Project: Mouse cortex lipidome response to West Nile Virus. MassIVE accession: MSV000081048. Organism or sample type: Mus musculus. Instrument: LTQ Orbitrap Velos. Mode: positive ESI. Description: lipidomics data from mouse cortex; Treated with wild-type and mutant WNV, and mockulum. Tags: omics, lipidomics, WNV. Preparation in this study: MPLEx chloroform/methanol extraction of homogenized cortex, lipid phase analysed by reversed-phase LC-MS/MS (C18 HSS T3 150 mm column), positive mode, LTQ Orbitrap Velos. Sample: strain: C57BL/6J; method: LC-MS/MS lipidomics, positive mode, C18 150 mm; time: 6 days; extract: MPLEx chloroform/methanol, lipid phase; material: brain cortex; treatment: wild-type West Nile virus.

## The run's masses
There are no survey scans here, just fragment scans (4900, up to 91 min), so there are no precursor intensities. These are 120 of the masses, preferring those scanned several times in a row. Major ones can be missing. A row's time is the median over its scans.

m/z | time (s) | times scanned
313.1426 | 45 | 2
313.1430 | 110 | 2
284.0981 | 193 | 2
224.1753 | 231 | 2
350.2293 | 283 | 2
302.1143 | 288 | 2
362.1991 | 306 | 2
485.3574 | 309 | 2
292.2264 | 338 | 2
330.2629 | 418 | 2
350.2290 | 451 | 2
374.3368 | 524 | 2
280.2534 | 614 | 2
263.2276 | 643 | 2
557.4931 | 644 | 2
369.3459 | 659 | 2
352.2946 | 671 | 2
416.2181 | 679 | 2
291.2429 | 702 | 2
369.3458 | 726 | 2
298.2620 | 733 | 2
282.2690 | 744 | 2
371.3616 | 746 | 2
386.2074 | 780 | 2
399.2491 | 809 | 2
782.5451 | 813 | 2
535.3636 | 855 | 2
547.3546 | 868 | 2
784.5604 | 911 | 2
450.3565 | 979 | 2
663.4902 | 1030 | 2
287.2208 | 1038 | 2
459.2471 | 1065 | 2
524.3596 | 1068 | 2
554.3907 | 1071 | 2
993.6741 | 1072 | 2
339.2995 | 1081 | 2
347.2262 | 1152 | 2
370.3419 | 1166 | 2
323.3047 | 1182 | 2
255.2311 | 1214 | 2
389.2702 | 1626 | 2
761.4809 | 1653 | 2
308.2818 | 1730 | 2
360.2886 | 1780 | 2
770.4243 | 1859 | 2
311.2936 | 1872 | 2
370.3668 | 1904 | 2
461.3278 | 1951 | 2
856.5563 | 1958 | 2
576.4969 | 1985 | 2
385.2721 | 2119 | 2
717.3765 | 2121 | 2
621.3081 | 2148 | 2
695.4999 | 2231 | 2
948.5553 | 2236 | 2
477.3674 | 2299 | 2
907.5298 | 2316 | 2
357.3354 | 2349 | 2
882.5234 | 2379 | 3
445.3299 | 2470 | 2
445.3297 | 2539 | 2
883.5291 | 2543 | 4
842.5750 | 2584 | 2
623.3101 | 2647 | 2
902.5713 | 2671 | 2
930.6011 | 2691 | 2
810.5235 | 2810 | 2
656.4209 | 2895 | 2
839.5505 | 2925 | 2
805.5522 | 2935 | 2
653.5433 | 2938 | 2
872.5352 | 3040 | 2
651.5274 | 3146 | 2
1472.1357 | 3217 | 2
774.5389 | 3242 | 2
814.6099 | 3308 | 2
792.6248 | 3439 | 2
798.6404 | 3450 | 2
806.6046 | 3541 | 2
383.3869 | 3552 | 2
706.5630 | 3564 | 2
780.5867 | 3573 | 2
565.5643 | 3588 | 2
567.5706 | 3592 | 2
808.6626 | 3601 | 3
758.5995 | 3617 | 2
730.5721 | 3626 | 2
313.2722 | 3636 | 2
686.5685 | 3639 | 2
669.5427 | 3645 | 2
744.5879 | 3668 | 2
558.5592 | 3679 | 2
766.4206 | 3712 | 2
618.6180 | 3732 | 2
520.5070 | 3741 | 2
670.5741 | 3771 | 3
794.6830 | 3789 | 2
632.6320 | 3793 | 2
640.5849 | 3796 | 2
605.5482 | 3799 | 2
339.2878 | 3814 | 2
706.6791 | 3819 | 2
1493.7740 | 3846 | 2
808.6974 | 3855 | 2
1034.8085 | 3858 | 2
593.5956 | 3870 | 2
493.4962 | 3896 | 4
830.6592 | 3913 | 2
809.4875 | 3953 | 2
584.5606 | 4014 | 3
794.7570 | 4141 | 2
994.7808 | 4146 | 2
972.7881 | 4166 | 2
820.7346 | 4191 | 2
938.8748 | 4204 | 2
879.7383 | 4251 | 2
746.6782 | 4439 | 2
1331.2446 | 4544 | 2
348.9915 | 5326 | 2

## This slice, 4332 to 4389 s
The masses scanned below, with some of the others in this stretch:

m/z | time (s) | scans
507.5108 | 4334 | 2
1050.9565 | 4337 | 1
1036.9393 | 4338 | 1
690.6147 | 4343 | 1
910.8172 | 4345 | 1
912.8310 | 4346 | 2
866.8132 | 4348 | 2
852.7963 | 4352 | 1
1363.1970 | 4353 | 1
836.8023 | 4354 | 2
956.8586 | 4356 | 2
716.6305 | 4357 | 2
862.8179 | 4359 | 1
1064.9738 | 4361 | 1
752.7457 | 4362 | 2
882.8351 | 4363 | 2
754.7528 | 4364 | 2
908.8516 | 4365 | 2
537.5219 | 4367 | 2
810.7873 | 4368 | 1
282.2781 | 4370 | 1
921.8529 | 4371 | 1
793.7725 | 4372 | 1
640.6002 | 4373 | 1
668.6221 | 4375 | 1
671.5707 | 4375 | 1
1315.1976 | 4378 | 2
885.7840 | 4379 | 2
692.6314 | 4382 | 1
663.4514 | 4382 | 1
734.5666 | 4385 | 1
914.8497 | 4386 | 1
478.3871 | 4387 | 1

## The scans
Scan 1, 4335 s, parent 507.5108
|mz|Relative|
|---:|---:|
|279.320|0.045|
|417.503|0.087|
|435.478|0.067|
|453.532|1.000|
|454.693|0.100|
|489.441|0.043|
Tentative composition C34H67O2+. A better scan would help confirm this. Some main peaks are unassigned, so the spectrum may be mixed.

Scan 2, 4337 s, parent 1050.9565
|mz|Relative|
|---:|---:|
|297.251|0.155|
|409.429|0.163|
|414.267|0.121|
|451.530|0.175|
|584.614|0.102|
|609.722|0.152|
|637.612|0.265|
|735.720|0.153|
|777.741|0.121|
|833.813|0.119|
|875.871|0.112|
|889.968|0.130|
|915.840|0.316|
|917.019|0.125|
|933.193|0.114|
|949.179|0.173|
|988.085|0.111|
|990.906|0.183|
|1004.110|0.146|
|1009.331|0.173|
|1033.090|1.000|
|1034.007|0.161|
Tentative composition C65H128NO8+. A better scan would help confirm this.

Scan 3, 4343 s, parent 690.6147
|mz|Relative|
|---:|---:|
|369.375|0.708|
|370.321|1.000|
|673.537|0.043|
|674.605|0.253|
Tentative composition C47H80NO2+. A better scan would help confirm this.
Fragment ions:
  370.321 = C26H42O+•

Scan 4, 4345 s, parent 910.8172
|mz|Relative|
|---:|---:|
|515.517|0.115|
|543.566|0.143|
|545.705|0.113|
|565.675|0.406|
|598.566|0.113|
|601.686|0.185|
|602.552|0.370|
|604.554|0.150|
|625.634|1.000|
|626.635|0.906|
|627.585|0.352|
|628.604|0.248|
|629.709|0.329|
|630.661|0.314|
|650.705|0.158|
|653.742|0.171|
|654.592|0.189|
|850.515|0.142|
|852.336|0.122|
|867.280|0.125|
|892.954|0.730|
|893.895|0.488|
Tentative composition C59H108NO5+. A better scan would help confirm this.

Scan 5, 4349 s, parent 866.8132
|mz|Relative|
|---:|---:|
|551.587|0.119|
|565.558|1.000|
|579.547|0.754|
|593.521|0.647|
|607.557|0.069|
Tentative composition C54H108NO6+.

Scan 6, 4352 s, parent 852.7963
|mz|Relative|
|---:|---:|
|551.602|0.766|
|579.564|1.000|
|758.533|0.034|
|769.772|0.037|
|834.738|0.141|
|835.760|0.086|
Tentative composition C53H106NO6+. A better scan would help confirm this.

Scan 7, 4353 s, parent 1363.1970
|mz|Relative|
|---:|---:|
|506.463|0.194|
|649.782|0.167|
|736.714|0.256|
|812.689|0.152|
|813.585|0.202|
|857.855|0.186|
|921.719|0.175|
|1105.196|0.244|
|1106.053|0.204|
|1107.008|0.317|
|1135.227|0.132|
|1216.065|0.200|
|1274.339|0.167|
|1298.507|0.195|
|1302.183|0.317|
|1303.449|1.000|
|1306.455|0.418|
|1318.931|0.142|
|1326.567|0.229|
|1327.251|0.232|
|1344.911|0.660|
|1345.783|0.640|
Tentative composition C94H156NO4+. Another ion of the same compound would help confirm this.

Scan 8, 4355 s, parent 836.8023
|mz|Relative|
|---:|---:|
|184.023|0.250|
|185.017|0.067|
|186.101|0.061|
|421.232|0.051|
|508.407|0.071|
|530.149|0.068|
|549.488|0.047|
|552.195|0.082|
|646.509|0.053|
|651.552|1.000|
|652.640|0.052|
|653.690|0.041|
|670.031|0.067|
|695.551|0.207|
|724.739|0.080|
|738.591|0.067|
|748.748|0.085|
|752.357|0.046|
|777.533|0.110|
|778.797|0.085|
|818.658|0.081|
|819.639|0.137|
Tentative composition C53H106NO5+.

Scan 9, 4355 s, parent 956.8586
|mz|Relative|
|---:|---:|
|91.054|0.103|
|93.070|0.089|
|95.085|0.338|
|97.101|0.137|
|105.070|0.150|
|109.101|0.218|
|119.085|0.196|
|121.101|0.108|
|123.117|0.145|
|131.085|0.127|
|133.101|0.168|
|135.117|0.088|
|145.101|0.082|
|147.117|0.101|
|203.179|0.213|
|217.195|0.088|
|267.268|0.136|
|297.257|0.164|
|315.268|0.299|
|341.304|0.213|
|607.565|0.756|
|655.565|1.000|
[M+NH4]+ of TG 58:4, C61H110O6 (rule-based lipid annotation). Only the total of carbons and double bonds is known.
Fragment ions:
  655.565 = C43H75O4+
  607.565 = C39H75O4+
  341.304 = C21H41O3+
  315.268 = C22H35O+
  297.257 = C22H33+
  267.268 = C18H35O+
  217.195 = C16H25+
  203.179 = C15H23+
  147.117 = C11H15+
  145.101 = C11H13+
  135.117 = C10H15+
  133.101 = C10H13+
  131.085 = C10H11+
  123.117 = C9H15+
  121.101 = C9H13+
  119.085 = C9H11+
  109.101 = C8H13+
  105.070 = C8H9+
  97.101 = C7H13+
  95.085 = C7H11+
  93.070 = C7H9+
  91.054 = C7H7+

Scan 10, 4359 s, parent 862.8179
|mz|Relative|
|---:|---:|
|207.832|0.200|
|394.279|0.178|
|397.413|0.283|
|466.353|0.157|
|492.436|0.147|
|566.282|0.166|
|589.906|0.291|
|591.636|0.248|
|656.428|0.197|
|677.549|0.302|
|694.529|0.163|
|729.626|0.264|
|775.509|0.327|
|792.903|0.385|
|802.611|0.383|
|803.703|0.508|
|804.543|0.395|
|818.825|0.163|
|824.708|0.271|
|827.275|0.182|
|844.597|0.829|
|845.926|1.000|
Tentative composition C55H108NO5+. A better scan would help confirm this.

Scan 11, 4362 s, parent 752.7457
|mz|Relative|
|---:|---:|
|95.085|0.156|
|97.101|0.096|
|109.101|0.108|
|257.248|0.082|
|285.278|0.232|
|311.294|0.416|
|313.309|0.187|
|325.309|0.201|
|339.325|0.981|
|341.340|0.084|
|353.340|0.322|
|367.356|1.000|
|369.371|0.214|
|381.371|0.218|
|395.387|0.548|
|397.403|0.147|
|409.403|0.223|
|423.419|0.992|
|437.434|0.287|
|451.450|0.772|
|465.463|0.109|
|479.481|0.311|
C48H98NO4+; most likely C48H94O4 as [M+NH4]+. No structure assigned.
Fragment ions:
  479.481 = C32H63O2+
  451.450 = C30H59O2+
  437.434 = C29H57O2+
  423.419 = C28H55O2+
  409.403 = C27H53O2+
  397.403 = C26H53O2+
  395.387 = C26H51O2+
  381.371 = C25H49O2+
  369.371 = C24H49O2+
  367.356 = C24H47O2+
  353.340 = C23H45O2+
  341.340 = C22H45O2+
  339.325 = C22H43O2+
  325.309 = C21H41O2+
  313.309 = C20H41O2+
  311.294 = C20H39O2+
  285.278 = C18H37O2+
  257.248 = C16H33O2+
  109.101 = C8H13+
  97.101 = C7H13+
  95.085 = C7H11+

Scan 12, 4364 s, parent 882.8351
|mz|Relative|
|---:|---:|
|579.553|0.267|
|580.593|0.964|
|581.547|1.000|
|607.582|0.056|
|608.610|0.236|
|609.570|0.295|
Tentative composition C55H110NO6+. What was isolated is the M+2 isotope of that ion.

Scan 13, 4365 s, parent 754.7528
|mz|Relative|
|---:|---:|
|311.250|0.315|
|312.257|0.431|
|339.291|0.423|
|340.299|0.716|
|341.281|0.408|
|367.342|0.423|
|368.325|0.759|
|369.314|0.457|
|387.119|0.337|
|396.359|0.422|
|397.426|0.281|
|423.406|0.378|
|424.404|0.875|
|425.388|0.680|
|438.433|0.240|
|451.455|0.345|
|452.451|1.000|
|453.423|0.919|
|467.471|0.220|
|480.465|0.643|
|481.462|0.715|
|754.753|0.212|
Tentative composition C48H98NO4+. What was isolated is the M+2 isotope of that ion.

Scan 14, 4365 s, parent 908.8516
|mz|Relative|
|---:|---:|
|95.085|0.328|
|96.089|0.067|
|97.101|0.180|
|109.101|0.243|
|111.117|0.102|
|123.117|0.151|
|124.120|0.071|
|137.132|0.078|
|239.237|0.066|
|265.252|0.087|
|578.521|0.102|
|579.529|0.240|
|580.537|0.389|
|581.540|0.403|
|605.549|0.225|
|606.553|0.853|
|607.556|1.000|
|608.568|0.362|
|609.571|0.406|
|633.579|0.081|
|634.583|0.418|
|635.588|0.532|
Tentative composition C57H112NO6+. What was isolated is the M+2 isotope of that ion.

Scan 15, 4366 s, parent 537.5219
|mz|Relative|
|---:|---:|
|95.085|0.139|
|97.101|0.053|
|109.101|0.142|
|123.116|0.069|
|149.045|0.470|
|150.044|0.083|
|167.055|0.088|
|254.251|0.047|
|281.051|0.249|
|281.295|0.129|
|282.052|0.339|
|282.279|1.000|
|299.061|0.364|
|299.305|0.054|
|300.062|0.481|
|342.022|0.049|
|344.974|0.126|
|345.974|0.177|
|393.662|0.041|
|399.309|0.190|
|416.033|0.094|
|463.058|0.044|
Small ions: 123.116 C9H15+, 109.101 C8H13+, 97.101 C7H13+, 95.085 C7H11+. No confident formula. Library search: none.

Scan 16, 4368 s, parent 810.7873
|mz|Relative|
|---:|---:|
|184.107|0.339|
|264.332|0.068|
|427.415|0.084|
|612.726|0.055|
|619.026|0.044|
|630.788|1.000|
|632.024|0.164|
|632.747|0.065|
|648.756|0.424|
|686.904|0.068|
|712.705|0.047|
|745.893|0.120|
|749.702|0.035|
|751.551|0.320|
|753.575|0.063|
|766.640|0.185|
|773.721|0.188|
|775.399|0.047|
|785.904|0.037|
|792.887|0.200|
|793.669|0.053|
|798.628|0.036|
Tentative composition C51H104NO5+. A better scan would help confirm this.

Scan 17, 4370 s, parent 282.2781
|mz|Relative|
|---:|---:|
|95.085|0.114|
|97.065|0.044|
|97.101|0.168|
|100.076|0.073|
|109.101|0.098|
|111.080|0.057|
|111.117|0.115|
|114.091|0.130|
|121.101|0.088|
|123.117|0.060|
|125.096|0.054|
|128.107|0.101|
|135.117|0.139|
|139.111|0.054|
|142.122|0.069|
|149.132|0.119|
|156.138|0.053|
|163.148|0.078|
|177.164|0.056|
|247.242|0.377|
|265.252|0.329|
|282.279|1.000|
A weak lead: FA 18:1 amide, C18H35NO, [M+H]+.
Fragment ions:
  282.279 = precursor
  265.252 = C18H33O+ (NH3 lost)
  247.242 = C18H31+ (H2O + NH3 lost)
  156.138 = C9H18NO+ (C9H18 lost)
  149.132 = C11H17+
  142.122 = C8H16NO+ (C10H20 lost)
  139.111 = C9H15O+ (C9H21N lost)
  135.117 = C10H15+
  128.107 = C7H14NO+ (C11H22 lost)
  125.096 = C8H13O+ (C10H23N lost)
  123.117 = C9H15+ (C9H21NO lost)
  121.101 = C9H13+
  114.091 = C6H12NO+ (C12H24 lost)
  111.117 = C8H15+ (C10H21NO lost)
  111.080 = C7H11O+ (C11H25N lost)
  109.101 = C8H13+ (C10H23NO lost)
  100.076 = C5H10NO+ (C13H26 lost)
  97.101 = C7H13+ (C11H23NO lost)
  97.065 = C6H9O+ (C12H27N lost)
  95.085 = C7H11+ (C11H25NO lost)

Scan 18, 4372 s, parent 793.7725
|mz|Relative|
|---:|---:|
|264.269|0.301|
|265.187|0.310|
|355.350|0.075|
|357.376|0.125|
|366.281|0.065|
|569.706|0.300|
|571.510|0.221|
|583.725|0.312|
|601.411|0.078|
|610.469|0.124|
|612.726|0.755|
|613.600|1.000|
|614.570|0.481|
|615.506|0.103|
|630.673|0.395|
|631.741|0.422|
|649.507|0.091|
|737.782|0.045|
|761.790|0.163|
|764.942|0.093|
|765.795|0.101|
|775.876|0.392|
Tentative composition C50H101N2O4+. A better scan would help confirm this.

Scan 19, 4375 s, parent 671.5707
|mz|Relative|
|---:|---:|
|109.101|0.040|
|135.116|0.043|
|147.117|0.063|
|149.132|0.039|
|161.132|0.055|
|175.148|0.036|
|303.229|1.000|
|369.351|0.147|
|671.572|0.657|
A weak lead: CE 18:2, C45H76O2, [M+Na]+.
Fragment ions:
  671.572 = precursor
  369.351 = C27H45+
  303.229 = C18H32NaO2+
  161.132 = C12H17+
  147.117 = C11H15+
  135.116 = C10H15+
  109.101 = C8H13+

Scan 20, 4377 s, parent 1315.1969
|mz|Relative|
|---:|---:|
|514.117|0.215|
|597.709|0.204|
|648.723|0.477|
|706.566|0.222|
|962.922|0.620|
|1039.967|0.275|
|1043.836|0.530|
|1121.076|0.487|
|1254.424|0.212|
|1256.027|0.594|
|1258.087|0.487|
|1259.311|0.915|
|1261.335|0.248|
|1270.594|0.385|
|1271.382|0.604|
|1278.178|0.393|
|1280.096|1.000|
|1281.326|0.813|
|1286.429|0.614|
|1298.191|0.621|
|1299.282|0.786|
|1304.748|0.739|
The ion is C90H156NO4+. Another ion of the same compound would help confirm this. Some main peaks are unassigned, so the spectrum may be mixed.

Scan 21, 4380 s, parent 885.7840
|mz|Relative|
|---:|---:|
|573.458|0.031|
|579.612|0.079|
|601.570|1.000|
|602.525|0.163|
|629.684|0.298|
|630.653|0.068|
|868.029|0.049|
The ion is C55H106NaO6+. A better scan would help confirm this.

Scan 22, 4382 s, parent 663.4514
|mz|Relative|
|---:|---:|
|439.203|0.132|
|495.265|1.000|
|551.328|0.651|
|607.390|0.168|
[M+H]+ of C42H63O4P, probably Tris(2,4-di-tert-butylphenyl)phosphate, CC(C)(C)c1ccc(OP(=O)(Oc2ccc(C(C)(C)C)cc2C(C)(C)C)Oc2ccc(C(C)(C)C)cc2C(C)(C)C)c(C(C)(C)C)c1.
Fragment ions:
  607.390 = C38H56O4P+ (C4H8 lost)
  551.328 = C34H48O4P+ (C8H16 lost)
  495.265 = C30H40O4P+ (C12H24 lost)
  439.203 = C26H32O4P+
Candidates for C42H63O4P [M+H]+, with the chance of each:
  Tris(2,4-di-tert-butylphenyl)phosphate, CC(C)(C)c1ccc(OP(=O)(Oc2ccc(C(C)(C)C)cc2C(C)(C)C)Oc2ccc(C(C)(C)C)cc2C(C)(C)C)c(C(C)(C)C)c1 0.80
  tris(3,5-ditert-butylphenyl) phosphate, CC(C)(C)c1cc(OP(=O)(Oc2cc(C(C)(C)C)cc(C(C)(C)C)c2)Oc2cc(C(C)(C)C)cc(C(C)(C)C)c2)cc(C(C)(C)C)c1 0.04
  not listed 0.16

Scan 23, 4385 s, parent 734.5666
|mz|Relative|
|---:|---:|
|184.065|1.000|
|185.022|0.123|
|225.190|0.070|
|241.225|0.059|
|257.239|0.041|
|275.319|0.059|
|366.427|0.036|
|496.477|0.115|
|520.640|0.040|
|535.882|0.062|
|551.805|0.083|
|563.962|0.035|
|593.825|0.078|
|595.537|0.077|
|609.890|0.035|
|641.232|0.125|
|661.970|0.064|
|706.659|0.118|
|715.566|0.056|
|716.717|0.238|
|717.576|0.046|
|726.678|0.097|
The ion is C40H81NO8P+.

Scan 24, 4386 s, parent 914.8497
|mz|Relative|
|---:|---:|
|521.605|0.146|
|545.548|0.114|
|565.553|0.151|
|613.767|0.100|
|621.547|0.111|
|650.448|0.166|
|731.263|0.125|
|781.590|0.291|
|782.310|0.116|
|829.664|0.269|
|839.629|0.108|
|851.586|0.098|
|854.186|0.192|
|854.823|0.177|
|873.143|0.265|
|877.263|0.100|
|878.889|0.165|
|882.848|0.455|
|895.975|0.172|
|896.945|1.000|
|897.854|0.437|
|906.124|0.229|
Tentative composition C59H112NO5+.

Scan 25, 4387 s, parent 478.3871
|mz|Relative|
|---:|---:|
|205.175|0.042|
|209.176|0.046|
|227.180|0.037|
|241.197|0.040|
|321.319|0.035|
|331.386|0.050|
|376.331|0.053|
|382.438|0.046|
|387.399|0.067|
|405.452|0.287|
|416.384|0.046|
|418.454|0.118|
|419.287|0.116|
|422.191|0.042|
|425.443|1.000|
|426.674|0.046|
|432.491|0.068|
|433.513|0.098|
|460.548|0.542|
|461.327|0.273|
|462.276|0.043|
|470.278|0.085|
Tentative composition C29H52NO4+. A better scan would help confirm this. Some main peaks are unassigned, so the spectrum may be mixed.

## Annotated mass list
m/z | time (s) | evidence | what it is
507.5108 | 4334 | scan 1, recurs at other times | tentatively C34H67O2+ (the spectrum may be mixed) (perhaps background, or a peak's tail)
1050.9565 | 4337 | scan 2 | tentatively C65H128NO8+
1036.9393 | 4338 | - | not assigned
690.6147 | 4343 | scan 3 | tentatively C47H80NO2+
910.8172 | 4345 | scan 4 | tentatively C59H108NO5+
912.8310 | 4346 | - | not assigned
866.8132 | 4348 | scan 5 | tentatively C54H108NO6+
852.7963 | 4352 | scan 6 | tentatively C53H106NO6+
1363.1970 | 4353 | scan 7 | tentatively C94H156NO4+
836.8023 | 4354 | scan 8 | tentatively C53H106NO5+
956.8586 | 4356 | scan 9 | TG 58:4, C61H110O6 [M+NH4]+
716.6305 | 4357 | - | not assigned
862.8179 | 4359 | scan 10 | tentatively C55H108NO5+
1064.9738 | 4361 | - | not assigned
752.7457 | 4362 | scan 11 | probably C48H94O4 [M+NH4]+
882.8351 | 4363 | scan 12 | perhaps an isotope peak of C55H110NO6+
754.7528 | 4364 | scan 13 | perhaps an isotope peak of C48H98NO4+
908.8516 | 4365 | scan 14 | perhaps an isotope peak of C57H112NO6+
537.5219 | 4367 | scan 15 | not assigned
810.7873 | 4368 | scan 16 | tentatively C51H104NO5+
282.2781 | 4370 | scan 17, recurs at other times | tentatively FA 18:1 amide, C18H35NO [M+H]+, usually a lab contaminant (perhaps background, or a peak's tail)
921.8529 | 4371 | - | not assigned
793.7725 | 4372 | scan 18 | tentatively C50H101N2O4+
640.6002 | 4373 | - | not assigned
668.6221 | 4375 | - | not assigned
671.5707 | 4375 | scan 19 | tentatively CE 18:2, C45H76O2 [M+Na]+
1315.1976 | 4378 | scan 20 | probably C90H156NO4+ (the spectrum may be mixed)
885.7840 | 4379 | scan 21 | probably C55H106NaO6+
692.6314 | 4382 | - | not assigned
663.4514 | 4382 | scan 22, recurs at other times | likely Tris(2,4-di-tert-butylphenyl)phosphate, C42H63O4P [M+H]+, usually a lab contaminant (perhaps background, or a peak's tail)
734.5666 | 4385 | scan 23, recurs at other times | C40H81NO8P+ (perhaps background, or a peak's tail)
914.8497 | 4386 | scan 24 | tentatively C59H112NO5+
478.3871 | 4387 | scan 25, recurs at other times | tentatively C29H52NO4+ (the spectrum may be mixed) (perhaps background, or a peak's tail)